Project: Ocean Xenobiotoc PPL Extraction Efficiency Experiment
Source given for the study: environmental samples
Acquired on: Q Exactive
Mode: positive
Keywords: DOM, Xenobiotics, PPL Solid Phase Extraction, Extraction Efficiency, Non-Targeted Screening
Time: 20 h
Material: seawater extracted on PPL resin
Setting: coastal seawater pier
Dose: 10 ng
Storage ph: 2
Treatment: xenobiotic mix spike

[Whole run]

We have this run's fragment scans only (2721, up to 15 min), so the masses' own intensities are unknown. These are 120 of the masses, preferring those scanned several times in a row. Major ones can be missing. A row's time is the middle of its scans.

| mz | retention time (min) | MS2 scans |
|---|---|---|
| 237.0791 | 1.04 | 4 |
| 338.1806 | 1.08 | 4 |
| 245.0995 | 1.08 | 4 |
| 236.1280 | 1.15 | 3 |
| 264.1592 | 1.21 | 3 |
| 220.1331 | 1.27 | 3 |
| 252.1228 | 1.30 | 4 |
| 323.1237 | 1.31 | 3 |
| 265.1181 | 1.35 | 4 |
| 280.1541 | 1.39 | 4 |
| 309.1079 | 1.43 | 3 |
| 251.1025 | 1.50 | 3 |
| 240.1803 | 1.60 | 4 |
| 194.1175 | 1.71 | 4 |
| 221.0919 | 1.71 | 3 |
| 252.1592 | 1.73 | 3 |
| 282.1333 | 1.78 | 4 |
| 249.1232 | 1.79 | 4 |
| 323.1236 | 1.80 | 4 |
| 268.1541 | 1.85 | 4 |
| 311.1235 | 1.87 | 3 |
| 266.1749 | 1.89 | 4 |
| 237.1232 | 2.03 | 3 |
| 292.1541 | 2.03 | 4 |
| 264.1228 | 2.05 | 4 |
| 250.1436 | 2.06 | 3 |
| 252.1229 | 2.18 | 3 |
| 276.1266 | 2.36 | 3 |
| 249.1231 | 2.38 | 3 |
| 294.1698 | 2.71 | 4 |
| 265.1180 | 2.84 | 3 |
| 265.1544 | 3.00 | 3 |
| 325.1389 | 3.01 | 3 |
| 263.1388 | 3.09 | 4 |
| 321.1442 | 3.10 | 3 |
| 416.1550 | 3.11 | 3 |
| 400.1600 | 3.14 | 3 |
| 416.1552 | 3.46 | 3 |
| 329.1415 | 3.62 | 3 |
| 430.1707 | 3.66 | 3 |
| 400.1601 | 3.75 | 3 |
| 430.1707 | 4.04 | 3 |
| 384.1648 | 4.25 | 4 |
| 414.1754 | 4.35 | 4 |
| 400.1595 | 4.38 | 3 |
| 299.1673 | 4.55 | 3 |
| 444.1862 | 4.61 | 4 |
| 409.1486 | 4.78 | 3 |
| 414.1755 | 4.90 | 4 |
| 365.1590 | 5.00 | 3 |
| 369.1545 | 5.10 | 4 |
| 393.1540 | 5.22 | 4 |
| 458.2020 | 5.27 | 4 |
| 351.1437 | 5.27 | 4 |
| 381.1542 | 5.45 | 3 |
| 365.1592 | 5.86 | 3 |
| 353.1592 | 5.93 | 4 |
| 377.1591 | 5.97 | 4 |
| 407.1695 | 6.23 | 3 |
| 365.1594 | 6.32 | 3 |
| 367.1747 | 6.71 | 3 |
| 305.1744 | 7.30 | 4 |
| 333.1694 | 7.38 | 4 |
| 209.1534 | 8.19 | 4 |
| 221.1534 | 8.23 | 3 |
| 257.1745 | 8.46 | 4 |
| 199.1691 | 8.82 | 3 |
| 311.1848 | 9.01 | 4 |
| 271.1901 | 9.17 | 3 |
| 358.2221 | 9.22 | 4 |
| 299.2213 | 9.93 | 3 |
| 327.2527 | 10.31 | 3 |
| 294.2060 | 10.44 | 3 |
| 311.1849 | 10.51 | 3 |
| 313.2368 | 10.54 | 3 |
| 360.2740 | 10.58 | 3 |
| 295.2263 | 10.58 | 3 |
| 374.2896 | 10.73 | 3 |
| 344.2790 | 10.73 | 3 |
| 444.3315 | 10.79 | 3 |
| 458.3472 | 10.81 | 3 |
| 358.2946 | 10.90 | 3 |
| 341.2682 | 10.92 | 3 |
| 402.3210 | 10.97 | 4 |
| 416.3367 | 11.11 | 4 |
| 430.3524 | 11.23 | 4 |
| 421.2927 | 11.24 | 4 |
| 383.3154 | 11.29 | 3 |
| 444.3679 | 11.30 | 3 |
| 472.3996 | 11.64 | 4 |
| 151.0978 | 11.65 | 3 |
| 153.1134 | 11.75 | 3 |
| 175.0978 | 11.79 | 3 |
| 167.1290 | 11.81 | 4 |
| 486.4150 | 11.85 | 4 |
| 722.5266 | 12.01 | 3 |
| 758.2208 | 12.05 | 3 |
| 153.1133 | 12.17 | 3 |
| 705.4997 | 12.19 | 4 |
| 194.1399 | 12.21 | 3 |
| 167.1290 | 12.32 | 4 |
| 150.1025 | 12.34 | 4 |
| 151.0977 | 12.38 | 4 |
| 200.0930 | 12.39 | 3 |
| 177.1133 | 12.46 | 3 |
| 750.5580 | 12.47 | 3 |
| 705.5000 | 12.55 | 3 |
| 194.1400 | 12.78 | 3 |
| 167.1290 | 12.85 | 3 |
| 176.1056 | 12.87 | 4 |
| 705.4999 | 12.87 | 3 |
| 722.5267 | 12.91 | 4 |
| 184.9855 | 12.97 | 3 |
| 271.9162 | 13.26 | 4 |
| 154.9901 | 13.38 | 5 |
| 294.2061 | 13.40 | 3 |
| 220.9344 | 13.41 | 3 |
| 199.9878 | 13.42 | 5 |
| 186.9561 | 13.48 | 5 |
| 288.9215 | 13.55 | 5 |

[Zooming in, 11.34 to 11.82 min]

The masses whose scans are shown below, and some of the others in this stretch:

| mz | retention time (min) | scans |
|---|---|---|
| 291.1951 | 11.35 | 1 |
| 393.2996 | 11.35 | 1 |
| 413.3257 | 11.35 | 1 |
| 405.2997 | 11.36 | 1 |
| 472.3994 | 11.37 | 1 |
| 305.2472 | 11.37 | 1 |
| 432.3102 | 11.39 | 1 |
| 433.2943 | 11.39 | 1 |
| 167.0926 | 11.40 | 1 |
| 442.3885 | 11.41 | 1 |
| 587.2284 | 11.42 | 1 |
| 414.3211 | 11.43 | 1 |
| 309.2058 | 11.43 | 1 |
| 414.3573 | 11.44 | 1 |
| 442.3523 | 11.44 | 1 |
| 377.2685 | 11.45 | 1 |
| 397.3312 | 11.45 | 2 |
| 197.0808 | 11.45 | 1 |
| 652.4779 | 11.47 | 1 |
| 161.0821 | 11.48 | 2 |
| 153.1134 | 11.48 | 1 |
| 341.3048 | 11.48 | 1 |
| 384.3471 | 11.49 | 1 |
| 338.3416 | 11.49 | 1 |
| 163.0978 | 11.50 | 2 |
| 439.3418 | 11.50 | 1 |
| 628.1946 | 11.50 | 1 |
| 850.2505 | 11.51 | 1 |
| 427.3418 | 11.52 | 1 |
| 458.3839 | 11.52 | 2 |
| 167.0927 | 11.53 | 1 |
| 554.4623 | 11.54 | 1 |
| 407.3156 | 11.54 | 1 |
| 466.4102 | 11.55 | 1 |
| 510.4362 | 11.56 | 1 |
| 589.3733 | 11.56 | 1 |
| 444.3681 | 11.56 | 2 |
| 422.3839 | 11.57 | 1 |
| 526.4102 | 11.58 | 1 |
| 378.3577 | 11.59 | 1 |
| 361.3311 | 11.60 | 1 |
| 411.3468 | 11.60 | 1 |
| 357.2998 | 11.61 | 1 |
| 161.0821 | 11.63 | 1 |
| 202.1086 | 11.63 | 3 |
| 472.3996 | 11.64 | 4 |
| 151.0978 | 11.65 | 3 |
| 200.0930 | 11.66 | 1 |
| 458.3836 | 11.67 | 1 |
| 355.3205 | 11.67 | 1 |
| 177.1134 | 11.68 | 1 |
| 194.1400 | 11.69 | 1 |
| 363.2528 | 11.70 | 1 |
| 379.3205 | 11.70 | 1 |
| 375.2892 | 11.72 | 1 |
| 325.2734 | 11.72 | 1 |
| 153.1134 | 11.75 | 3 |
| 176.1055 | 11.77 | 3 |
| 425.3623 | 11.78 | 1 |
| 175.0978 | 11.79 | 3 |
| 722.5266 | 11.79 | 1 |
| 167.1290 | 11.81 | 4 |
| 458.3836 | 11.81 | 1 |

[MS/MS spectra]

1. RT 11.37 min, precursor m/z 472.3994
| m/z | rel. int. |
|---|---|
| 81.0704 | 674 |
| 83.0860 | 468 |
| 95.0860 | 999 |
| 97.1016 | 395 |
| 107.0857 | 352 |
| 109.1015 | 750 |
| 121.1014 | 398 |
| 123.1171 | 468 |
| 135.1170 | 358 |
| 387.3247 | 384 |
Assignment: Likely formula C27H50O5 ([M+NH4]+, ion C27H54NO5+).
Annotated peaks:
  m/z 81.0704 C6H9+
  m/z 83.0860 C6H11+
  m/z 95.0860 C7H11+
  m/z 97.1016 C7H13+
  m/z 107.0857 C8H11+
  m/z 109.1015 C8H13+
  m/z 123.1171 C9H15+
  m/z 135.1170 C10H15+

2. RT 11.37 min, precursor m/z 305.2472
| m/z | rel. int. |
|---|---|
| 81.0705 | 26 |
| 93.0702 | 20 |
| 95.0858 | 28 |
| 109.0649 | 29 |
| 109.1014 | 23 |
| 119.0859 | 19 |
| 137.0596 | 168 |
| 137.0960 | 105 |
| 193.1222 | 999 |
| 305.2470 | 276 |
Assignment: Composition C20H33O2+; not identified further.
Annotated peaks:
  m/z 137.0596 C8H9O2+
  m/z 137.0960 C9H13O+
  m/z 193.1222 C12H17O2+
  m/z 305.2470 C20H33O2+ (precursor)

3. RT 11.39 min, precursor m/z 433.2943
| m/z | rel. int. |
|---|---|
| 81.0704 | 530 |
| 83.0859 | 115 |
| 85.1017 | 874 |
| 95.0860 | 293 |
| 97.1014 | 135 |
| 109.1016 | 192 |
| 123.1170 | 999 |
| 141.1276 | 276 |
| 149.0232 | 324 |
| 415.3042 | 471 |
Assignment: Composition C26H41O5+; not identified further.
Annotated peaks:
  m/z 81.0704 C6H9+
  m/z 83.0859 C6H11+
  m/z 85.1017 C6H13+
  m/z 95.0860 C7H11+
  m/z 97.1014 C7H13+
  m/z 109.1016 C8H13+
  m/z 123.1170 C9H15+
  m/z 141.1276 C9H17O+
  m/z 149.0232 C8H5O3+

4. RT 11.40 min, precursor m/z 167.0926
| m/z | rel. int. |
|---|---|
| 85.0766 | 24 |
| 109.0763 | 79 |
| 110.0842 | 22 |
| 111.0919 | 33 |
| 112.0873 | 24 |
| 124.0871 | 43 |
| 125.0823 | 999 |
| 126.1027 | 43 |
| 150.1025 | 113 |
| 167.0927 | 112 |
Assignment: Composition C7H11N4O+; not identified further. Likely class: Organonitrogen compounds.
Annotated peaks:
  m/z 109.0763 C6H9N2+
  m/z 124.0871 C6H10N3+
  m/z 125.0823 C5H9N4+
  m/z 167.0927 C7H11N4O+ (precursor)

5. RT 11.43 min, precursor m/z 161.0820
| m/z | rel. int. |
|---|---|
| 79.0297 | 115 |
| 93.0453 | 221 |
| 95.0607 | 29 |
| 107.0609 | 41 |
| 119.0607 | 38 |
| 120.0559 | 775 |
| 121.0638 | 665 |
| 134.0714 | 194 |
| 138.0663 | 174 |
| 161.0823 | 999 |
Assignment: Composition C8H9N4+; not identified further.
Annotated peaks:
  m/z 79.0297 C4H3N2+
  m/z 93.0453 C5H5N2+
  m/z 107.0609 C6H7N2+
  m/z 119.0607 C7H7N2+
  m/z 120.0559 C6H6N3+
  m/z 121.0638 C6H7N3+•
  m/z 134.0714 C7H8N3+
  m/z 161.0823 C8H9N4+ (precursor)

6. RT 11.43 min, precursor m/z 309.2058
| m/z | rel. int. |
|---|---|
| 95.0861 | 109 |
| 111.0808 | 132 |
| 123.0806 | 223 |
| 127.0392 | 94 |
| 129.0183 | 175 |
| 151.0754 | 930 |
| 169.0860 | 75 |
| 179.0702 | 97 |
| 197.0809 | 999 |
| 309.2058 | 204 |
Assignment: Composition C18H29O4+; not identified further.
Annotated peaks:
  m/z 95.0861 C7H11+
  m/z 111.0808 C7H11O+
  m/z 123.0806 C8H11O+
  m/z 127.0392 C6H7O3+
  m/z 129.0183 C5H5O4+
  m/z 151.0754 C9H11O2+
  m/z 169.0860 C9H13O3+
  m/z 179.0702 C10H11O3+
  m/z 197.0809 C10H13O4+
  m/z 309.2058 C18H29O4+ (precursor)

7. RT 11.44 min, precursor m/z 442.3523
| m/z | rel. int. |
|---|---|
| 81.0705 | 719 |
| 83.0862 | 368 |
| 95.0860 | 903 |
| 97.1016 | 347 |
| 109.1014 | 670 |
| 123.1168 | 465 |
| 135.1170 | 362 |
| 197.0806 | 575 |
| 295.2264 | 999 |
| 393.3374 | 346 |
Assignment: Tentative composition C25H48NO5+.
Annotated peaks:
  m/z 81.0705 C6H9+
  m/z 83.0862 C6H11+
  m/z 95.0860 C7H11+
  m/z 97.1016 C7H13+
  m/z 109.1014 C8H13+
  m/z 123.1168 C9H15+
  m/z 135.1170 C10H15+
  m/z 197.0806 C10H13O4+

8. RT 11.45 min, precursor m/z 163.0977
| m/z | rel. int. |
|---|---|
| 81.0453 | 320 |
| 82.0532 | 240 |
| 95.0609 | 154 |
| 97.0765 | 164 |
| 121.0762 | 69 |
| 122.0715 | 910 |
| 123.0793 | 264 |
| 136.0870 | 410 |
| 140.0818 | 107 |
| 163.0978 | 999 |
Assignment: Composition C8H11N4+; not identified further.
Annotated peaks:
  m/z 81.0453 C4H5N2+
  m/z 95.0609 C5H7N2+
  m/z 97.0765 C5H9N2+
  m/z 121.0762 C7H9N2+
  m/z 122.0715 C6H8N3+
  m/z 123.0793 C6H9N3+•
  m/z 136.0870 C7H10N3+
  m/z 163.0978 C8H11N4+ (precursor)

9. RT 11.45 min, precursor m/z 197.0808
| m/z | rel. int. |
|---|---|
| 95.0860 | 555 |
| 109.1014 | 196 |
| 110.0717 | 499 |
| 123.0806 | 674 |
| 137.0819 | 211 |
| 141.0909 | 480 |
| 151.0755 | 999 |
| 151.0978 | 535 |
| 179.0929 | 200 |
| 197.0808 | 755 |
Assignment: Tentatively Cantharidin, CC12C(=O)OC(=O)C1(C)C1CCC2O1 (C10H12O4, [M+H]+).
Annotated peaks:
  m/z 95.0860 C7H11+
  m/z 109.1014 C8H13+
  m/z 123.0806 C8H11O+
  m/z 141.0909 C8H13O2+
  m/z 151.0755 C9H11O2+
  m/z 197.0808 C10H13O4+ (precursor)
Structure candidates for C10H12O4 [M+H]+, most likely first:
  Cantharidin, CC12C(=O)OC(=O)C1(C)C1CCC2O1: 62%
  1,6-dimethyl-4,10-dioxatricyclo[5.2.1.02,6]decane-3,5-dione, CC12CCC(O1)C1(C)C(=O)OC(=O)C21: 5%
  7,11-dioxatricyclo[4.3.3.01,6]dodecane-8,10-dione, O=C1CC23CCCCC2(COC3=O)O1: 5%
  not listed: 28%

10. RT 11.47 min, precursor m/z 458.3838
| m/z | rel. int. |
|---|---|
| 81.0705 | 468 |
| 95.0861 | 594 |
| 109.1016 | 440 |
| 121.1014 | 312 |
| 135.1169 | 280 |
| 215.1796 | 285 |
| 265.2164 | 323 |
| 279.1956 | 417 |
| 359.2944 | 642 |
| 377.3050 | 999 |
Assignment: Likely formula C26H48O5 ([M+NH4]+, ion C26H52NO5+).
Annotated peaks:
  m/z 81.0705 C6H9+
  m/z 95.0861 C7H11+
  m/z 109.1016 C8H13+
  m/z 135.1169 C10H15+
  m/z 215.1796 C16H23+
  m/z 359.2944 C24H39O2+
  m/z 377.3050 C24H41O3+

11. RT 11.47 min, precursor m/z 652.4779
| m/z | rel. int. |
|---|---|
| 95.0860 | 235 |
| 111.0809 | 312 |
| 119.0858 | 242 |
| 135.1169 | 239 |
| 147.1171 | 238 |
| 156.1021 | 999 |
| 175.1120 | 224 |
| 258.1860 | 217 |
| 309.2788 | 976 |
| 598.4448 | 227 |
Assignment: Composition C37H66NO8+; not identified further.
Annotated peaks:
  m/z 95.0860 C7H11+
  m/z 111.0809 C7H11O+
  m/z 119.0858 C9H11+
  m/z 135.1169 C10H15+
  m/z 147.1171 C11H15+
  m/z 156.1021 C8H14NO2+
  m/z 175.1120 C12H15O+
  m/z 258.1860 C17H24NO+
  m/z 309.2788 C20H37O2+
  m/z 598.4448 C34H62O8+•

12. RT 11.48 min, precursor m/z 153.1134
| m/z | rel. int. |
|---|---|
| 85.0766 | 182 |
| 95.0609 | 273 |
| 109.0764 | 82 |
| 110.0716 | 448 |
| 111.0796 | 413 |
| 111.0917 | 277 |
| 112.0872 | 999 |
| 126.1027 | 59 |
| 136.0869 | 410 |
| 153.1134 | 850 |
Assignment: Composition C7H13N4+; not identified further.
Annotated peaks:
  m/z 85.0766 C4H9N2+
  m/z 95.0609 C5H7N2+
  m/z 109.0764 C6H9N2+
  m/z 110.0716 C5H8N3+
  m/z 111.0917 C6H11N2+
  m/z 112.0872 C5H10N3+
  m/z 126.1027 C6H12N3+
  m/z 136.0869 C7H10N3+
  m/z 153.1134 C7H13N4+ (precursor)

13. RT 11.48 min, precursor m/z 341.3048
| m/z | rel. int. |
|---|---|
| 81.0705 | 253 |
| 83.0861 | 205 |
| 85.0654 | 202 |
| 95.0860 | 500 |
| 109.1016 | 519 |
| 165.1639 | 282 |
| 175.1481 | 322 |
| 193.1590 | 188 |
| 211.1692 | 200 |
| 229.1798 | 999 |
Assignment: Composition C21H41O3+; not identified further. Likely class: Fatty Acyls.
Annotated peaks:
  m/z 81.0705 C6H9+
  m/z 83.0861 C6H11+
  m/z 85.0654 C5H9O+
  m/z 95.0860 C7H11+
  m/z 109.1016 C8H13+
  m/z 165.1639 C12H21+
  m/z 175.1481 C13H19+
  m/z 211.1692 C13H23O2+
  m/z 229.1798 C13H25O3+

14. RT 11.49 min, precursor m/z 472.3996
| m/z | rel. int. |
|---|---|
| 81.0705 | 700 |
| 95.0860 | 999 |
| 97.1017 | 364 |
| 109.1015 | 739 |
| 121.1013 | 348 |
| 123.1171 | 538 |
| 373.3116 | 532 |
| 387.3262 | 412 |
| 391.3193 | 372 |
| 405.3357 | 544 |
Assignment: Likely formula C27H50O5 ([M+NH4]+, ion C27H54NO5+).
Annotated peaks:
  m/z 81.0705 C6H9+
  m/z 95.0860 C7H11+
  m/z 97.1017 C7H13+
  m/z 109.1015 C8H13+
  m/z 123.1171 C9H15+
  m/z 373.3116 C25H41O2+
  m/z 387.3262 C26H43O2+

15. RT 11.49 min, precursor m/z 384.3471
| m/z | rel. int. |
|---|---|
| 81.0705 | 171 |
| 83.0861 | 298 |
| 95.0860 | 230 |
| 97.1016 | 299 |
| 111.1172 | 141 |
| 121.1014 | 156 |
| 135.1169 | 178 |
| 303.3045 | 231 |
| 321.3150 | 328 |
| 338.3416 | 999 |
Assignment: Likely formula C23H45NO3 ([M+H]+, ion C23H46NO3+).
Annotated peaks:
  m/z 81.0705 C6H9+
  m/z 83.0861 C6H11+
  m/z 95.0860 C7H11+
  m/z 97.1016 C7H13+
  m/z 111.1172 C8H15+
  m/z 135.1169 C10H15+
  m/z 303.3045 C22H39+
  m/z 321.3150 C22H41O+
  m/z 338.3416 C22H44NO+
Structure candidates for C23H45NO3 [M+H]+, most likely first:
  23-amino-23-oxotricosanoic acid, NC(=O)CCCCCCCCCCCCCCCCCCCCCC(=O)O: 14%
  not listed: 86%

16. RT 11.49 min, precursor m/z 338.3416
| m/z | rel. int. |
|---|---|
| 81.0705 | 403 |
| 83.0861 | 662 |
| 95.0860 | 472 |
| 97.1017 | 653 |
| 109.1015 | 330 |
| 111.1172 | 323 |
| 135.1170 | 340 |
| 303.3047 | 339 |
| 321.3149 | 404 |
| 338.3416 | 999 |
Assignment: Composition C22H44NO+; not identified further. Likely class: Fatty Acyls.
Annotated peaks:
  m/z 81.0705 C6H9+
  m/z 83.0861 C6H11+
  m/z 95.0860 C7H11+
  m/z 97.1017 C7H13+
  m/z 109.1015 C8H13+
  m/z 111.1172 C8H15+
  m/z 135.1170 C10H15+
  m/z 303.3047 C22H39+
  m/z 338.3416 C22H44NO+ (precursor)

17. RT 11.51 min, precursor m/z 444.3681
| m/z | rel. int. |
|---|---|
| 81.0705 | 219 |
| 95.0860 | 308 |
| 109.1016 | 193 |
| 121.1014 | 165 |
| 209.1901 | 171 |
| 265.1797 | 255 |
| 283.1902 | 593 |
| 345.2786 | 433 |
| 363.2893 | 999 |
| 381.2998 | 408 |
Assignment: Likely formula C25H46O5 ([M+NH4]+, ion C25H50NO5+).
Annotated peaks:
  m/z 81.0705 C6H9+
  m/z 95.0860 C7H11+
  m/z 109.1016 C8H13+
  m/z 209.1901 C14H25O+
  m/z 345.2786 C23H37O2+
  m/z 363.2893 C23H39O3+
  m/z 381.2998 C23H41O4+

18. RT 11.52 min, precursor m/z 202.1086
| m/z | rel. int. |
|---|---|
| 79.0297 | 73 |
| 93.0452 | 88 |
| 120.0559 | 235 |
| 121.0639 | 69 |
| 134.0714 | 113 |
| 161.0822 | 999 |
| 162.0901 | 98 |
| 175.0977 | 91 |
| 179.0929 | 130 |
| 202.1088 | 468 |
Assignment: Composition C10H12N5+; not identified further.
Annotated peaks:
  m/z 79.0297 C4H3N2+
  m/z 93.0452 C5H5N2+
  m/z 120.0559 C6H6N3+
  m/z 134.0714 C7H8N3+
  m/z 161.0822 C8H9N4+
  m/z 175.0977 C9H11N4+
  m/z 202.1088 C10H12N5+ (precursor)

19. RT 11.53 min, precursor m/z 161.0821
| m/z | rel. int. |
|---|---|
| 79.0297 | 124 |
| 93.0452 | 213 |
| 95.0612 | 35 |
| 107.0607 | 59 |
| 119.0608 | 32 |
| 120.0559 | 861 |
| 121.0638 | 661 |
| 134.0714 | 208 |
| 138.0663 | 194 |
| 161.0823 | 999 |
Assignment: Composition C8H9N4+; not identified further.
Annotated peaks:
  m/z 79.0297 C4H3N2+
  m/z 93.0452 C5H5N2+
  m/z 95.0612 C5H7N2+
  m/z 107.0607 C6H7N2+
  m/z 120.0559 C6H6N3+
  m/z 121.0638 C6H7N3+•
  m/z 134.0714 C7H8N3+
  m/z 161.0823 C8H9N4+ (precursor)

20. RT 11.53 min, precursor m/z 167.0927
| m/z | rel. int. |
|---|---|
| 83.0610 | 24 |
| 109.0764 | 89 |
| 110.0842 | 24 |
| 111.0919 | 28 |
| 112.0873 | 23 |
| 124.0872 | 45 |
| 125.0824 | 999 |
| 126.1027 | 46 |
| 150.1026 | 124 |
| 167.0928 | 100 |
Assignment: Likely formula C7H10N4O ([M+H]+, ion C7H11N4O+). Likely class: Organonitrogen compounds.
Annotated peaks:
  m/z 109.0764 C6H9N2+
  m/z 124.0872 C6H10N3+
  m/z 125.0824 C5H9N4+
  m/z 167.0928 C7H11N4O+ (precursor)
Structure candidates for C7H10N4O [M+H]+, most likely first:
  CC(=O)Nc1nc(C)nc(C)n1 (in silico): 6%
  CC(=O)Nc1nnc(C)c(C)n1 (in silico): 5%
  N-[6-(methylamino)pyrimidin-4-yl]acetamide, CNc1cc(NC(C)=O)ncn1: 4%
  not listed: 85%

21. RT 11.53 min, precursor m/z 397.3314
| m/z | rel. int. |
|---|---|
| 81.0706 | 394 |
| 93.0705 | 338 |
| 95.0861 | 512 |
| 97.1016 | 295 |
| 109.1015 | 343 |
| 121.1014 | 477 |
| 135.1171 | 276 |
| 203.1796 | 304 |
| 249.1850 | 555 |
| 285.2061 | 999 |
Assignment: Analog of FA 18:2 ethyl ester; mass difference +88.0524, +C4H8O2. So [M+H]+ of C24H44O4. The formula is firmer than the structure.
Annotated peaks:
  m/z 81.0706 C6H9+
  m/z 93.0705 C7H9+
  m/z 95.0861 C7H11+
  m/z 97.1016 C7H13+
  m/z 109.1015 C8H13+
  m/z 135.1171 C10H15+

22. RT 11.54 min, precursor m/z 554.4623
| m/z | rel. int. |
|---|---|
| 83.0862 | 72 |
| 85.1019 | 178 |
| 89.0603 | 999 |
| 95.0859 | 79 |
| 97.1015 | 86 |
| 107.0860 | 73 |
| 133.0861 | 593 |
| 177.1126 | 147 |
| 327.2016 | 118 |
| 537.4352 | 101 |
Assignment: Likely formula C29H60O8 ([M+NH4]+, ion C29H64NO8+). Likely class: Organooxygen compounds.
Annotated peaks:
  m/z 83.0862 C6H11+
  m/z 85.1019 C6H13+
  m/z 95.0859 C7H11+
  m/z 97.1015 C7H13+
  m/z 107.0860 C8H11+
  m/z 327.2016 C14H31O8+
Structure candidates for C29H60O8 [M+NH4]+, most likely first:
  CCCCCCCCCCCCCCCOCCOCCOCCOCCOCCOCCOCCO: 48%
  not listed: 52%

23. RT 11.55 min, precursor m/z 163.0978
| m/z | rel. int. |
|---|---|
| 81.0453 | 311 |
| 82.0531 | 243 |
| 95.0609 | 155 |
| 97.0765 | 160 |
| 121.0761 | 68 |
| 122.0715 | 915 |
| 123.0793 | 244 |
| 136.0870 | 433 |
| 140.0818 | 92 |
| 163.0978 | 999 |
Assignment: Composition C8H11N4+; not identified further.
Annotated peaks:
  m/z 81.0453 C4H5N2+
  m/z 95.0609 C5H7N2+
  m/z 97.0765 C5H9N2+
  m/z 121.0761 C7H9N2+
  m/z 122.0715 C6H8N3+
  m/z 123.0793 C6H9N3+•
  m/z 136.0870 C7H10N3+
  m/z 163.0978 C8H11N4+ (precursor)

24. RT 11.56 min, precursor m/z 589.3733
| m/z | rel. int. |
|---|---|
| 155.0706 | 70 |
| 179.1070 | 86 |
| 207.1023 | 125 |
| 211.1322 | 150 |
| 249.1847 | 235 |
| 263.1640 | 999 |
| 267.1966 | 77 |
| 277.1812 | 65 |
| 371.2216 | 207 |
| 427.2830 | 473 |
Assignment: Tentative composition C34H53O8+.
Annotated peaks:
  m/z 155.0706 C8H11O3+
  m/z 179.1070 C11H15O2+
  m/z 207.1023 C12H15O3+
  m/z 249.1847 C16H25O2+
  m/z 263.1640 C16H23O3+
  m/z 267.1966 C16H27O3+
  m/z 277.1812 C17H25O3+
  m/z 371.2216 C23H31O4+

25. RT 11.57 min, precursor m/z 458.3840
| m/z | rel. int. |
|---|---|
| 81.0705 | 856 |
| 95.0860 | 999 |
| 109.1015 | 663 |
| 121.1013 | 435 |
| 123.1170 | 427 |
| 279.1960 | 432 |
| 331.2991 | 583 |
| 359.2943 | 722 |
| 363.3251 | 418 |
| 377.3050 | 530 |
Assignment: Likely formula C26H48O5 ([M+NH4]+, ion C26H52NO5+).
Annotated peaks:
  m/z 81.0705 C6H9+
  m/z 95.0860 C7H11+
  m/z 109.1015 C8H13+
  m/z 123.1170 C9H15+
  m/z 359.2943 C24H39O2+
  m/z 377.3050 C24H41O3+

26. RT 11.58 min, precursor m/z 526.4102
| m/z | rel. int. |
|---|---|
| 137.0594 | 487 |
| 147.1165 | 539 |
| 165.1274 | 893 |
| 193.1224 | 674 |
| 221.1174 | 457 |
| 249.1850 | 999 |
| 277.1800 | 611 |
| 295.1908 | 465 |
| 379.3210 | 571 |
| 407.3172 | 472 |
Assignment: Tentative composition C30H56NO6+.
Annotated peaks:
  m/z 137.0594 C8H9O2+
  m/z 147.1165 C11H15+
  m/z 165.1274 C11H17O+
  m/z 193.1224 C12H17O2+
  m/z 221.1174 C13H17O3+
  m/z 249.1850 C16H25O2+
  m/z 277.1800 C17H25O3+
  m/z 295.1908 C17H27O4+
  m/z 379.3210 C24H43O3+
  m/z 407.3172 C25H43O4+

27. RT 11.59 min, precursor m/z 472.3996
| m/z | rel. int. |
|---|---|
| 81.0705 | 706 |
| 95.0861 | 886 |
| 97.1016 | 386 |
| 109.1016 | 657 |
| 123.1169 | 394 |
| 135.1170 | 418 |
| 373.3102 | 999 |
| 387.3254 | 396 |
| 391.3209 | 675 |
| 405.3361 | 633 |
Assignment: Composition C27H54NO5+; not identified further.
Annotated peaks:
  m/z 81.0705 C6H9+
  m/z 95.0861 C7H11+
  m/z 97.1016 C7H13+
  m/z 109.1016 C8H13+
  m/z 123.1169 C9H15+
  m/z 135.1170 C10H15+
  m/z 373.3102 C25H41O2+
  m/z 391.3209 C25H43O3+
  m/z 405.3361 C26H45O3+

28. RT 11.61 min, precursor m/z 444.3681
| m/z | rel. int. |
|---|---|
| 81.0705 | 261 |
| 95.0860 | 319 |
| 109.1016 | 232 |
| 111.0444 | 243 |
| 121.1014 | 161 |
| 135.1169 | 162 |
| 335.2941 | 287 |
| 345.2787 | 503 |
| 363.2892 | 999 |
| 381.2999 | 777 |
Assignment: Composition C25H50NO5+; not identified further.
Annotated peaks:
  m/z 81.0705 C6H9+
  m/z 95.0860 C7H11+
  m/z 109.1016 C8H13+
  m/z 111.0444 C6H7O2+
  m/z 135.1169 C10H15+
  m/z 345.2787 C23H37O2+
  m/z 363.2892 C23H39O3+
  m/z 381.2999 C23H41O4+

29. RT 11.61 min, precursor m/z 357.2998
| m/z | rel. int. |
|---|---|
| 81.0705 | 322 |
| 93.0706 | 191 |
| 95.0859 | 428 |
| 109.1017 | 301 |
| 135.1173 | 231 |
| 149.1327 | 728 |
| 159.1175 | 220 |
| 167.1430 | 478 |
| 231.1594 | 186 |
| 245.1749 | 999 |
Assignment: Likely formula C21H40O4 ([M+H]+, ion C21H41O4+).
Annotated peaks:
  m/z 81.0705 C6H9+
  m/z 93.0706 C7H9+
  m/z 95.0859 C7H11+
  m/z 109.1017 C8H13+
  m/z 135.1173 C10H15+
  m/z 149.1327 C11H17+
  m/z 159.1175 C12H15+
  m/z 167.1430 C11H19O+
  m/z 231.1594 C12H23O4+
  m/z 245.1749 C13H25O4+

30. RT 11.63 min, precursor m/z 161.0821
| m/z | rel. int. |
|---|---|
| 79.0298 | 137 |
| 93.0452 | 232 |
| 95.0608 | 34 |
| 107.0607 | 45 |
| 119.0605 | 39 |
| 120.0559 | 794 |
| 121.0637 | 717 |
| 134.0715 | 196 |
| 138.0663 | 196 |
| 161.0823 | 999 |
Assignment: Composition C8H9N4+; not identified further.
Annotated peaks:
  m/z 79.0298 C4H3N2+
  m/z 93.0452 C5H5N2+
  m/z 95.0608 C5H7N2+
  m/z 107.0607 C6H7N2+
  m/z 119.0605 C7H7N2+
  m/z 120.0559 C6H6N3+
  m/z 121.0637 C6H7N3+•
  m/z 134.0715 C7H8N3+
  m/z 161.0823 C8H9N4+ (precursor)

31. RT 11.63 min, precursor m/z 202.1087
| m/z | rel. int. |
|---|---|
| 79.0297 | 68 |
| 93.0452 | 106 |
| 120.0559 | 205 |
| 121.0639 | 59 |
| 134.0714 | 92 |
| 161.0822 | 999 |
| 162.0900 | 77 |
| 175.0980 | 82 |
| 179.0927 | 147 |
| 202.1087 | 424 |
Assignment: Composition C10H12N5+; not identified further.
Annotated peaks:
  m/z 79.0297 C4H3N2+
  m/z 93.0452 C5H5N2+
  m/z 120.0559 C6H6N3+
  m/z 134.0714 C7H8N3+
  m/z 161.0822 C8H9N4+
  m/z 175.0980 C9H11N4+
  m/z 202.1087 C10H12N5+ (precursor)

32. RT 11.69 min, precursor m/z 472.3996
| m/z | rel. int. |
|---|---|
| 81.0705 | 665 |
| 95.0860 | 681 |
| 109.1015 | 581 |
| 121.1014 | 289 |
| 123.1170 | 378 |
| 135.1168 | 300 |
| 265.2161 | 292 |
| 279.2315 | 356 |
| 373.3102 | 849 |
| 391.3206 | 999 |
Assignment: Composition C27H54NO5+; not identified further.
Annotated peaks:
  m/z 81.0705 C6H9+
  m/z 95.0860 C7H11+
  m/z 109.1015 C8H13+
  m/z 123.1170 C9H15+
  m/z 135.1168 C10H15+
  m/z 373.3102 C25H41O2+
  m/z 391.3206 C25H43O3+

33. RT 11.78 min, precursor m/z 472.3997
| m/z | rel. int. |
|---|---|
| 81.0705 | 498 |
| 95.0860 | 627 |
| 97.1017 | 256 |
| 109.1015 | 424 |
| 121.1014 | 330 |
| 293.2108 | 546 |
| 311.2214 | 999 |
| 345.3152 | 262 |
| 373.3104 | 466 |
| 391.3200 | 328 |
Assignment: Likely formula C27H50O5 ([M+NH4]+, ion C27H54NO5+).
Annotated peaks:
  m/z 81.0705 C6H9+
  m/z 95.0860 C7H11+
  m/z 97.1017 C7H13+
  m/z 109.1015 C8H13+
  m/z 345.3152 C24H41O+
  m/z 373.3104 C25H41O2+

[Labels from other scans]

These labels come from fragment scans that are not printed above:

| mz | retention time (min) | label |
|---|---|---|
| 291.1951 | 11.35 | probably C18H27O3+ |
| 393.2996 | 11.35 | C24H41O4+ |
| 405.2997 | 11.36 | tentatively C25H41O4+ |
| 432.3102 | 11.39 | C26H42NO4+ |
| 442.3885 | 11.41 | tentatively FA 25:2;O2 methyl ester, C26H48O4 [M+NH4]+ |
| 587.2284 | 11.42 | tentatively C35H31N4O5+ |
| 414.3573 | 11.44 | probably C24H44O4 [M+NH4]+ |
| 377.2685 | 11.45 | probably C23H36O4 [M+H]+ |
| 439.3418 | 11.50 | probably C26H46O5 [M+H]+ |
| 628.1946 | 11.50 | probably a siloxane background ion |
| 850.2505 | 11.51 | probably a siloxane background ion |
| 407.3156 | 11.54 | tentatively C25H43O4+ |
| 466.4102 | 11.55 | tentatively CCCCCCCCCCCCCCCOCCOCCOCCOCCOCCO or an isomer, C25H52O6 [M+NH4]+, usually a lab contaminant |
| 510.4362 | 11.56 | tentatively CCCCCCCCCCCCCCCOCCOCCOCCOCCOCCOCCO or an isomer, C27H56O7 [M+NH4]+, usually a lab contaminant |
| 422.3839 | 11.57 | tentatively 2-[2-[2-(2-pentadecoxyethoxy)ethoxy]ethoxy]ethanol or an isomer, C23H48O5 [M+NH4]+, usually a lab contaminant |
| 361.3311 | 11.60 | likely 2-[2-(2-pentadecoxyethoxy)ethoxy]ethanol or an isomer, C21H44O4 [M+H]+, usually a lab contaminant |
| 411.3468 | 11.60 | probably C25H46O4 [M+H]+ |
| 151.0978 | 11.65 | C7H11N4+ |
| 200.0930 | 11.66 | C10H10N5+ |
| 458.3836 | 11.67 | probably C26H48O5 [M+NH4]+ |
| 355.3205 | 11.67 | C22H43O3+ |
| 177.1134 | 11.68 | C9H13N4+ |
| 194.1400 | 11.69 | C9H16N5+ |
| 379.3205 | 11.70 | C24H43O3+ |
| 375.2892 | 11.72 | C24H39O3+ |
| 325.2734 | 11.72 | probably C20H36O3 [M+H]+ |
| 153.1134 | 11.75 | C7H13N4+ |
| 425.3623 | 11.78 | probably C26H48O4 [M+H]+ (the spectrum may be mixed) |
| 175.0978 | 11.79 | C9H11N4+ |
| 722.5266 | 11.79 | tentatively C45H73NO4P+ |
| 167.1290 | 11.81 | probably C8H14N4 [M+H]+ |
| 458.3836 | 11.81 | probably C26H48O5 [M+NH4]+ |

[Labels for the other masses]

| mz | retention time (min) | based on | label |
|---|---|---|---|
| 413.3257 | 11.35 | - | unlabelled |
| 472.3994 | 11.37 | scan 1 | probably C27H50O5 [M+NH4]+ |
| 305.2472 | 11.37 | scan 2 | C20H33O2+ |
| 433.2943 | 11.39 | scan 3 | C26H41O5+ |
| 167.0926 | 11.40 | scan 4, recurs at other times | C7H11N4O+ (perhaps background, or a peak's tail) |
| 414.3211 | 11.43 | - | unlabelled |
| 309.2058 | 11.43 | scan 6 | C18H29O4+ |
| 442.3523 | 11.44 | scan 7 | tentatively C25H48NO5+ |
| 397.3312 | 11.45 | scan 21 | probably C24H44O4 [M+H]+ |
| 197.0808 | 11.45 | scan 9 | tentatively Cantharidin, C10H12O4 [M+H]+ |
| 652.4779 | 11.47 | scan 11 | C37H66NO8+ |
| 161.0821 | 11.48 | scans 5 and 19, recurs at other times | C8H9N4+ (perhaps background, or a peak's tail) |
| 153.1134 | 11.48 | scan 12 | C7H13N4+ |
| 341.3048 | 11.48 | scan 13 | C21H41O3+ |
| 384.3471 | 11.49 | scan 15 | probably C23H45NO3 [M+H]+ |
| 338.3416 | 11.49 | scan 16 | C22H44NO+ |
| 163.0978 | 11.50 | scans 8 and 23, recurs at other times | C8H11N4+ (perhaps background, or a peak's tail) |
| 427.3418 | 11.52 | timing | probably [M+H]+ of the molecule that gives 444.3681 (C25H46O5) |
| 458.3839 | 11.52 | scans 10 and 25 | probably C26H48O5 [M+NH4]+ |
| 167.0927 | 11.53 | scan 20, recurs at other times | probably C7H10N4O [M+H]+ (perhaps background, or a peak's tail) |
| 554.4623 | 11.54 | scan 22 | probably C29H60O8 [M+NH4]+, in a PEG-type series, so probably a contaminant |
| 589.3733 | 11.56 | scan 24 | tentatively C34H53O8+ |
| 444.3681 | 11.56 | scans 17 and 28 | probably C25H46O5 [M+NH4]+ |
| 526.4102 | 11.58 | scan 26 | tentatively C30H56NO6+ |
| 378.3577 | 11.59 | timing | probably [M+NH4]+ of the molecule that gives 361.3311 (likely 2-[2-(2-pentadecoxyethoxy)ethoxy]ethanol or an isomer), usually a lab contaminant |
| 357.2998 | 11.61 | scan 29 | probably C21H40O4 [M+H]+ |
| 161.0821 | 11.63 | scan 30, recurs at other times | C8H9N4+ (perhaps background, or a peak's tail) |
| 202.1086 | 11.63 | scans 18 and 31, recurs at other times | C10H12N5+ (perhaps background, or a peak's tail) |
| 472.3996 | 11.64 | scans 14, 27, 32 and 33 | probably C27H50O5 [M+NH4]+ |
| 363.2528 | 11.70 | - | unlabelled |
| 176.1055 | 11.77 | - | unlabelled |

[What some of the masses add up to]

- At 11.56 min, 2 masses probably come from one molecule, C25H46O5: 444.3681 [M+NH4]+ and 427.3418 [M+H]+.
- At 11.60 min, 2 masses probably come from one molecule, likely 2-[2-(2-pentadecoxyethoxy)ethoxy]ethanol or an isomer (C21H44O4), usually a lab contaminant: 361.3311 [M+H]+ and 378.3577 [M+NH4]+.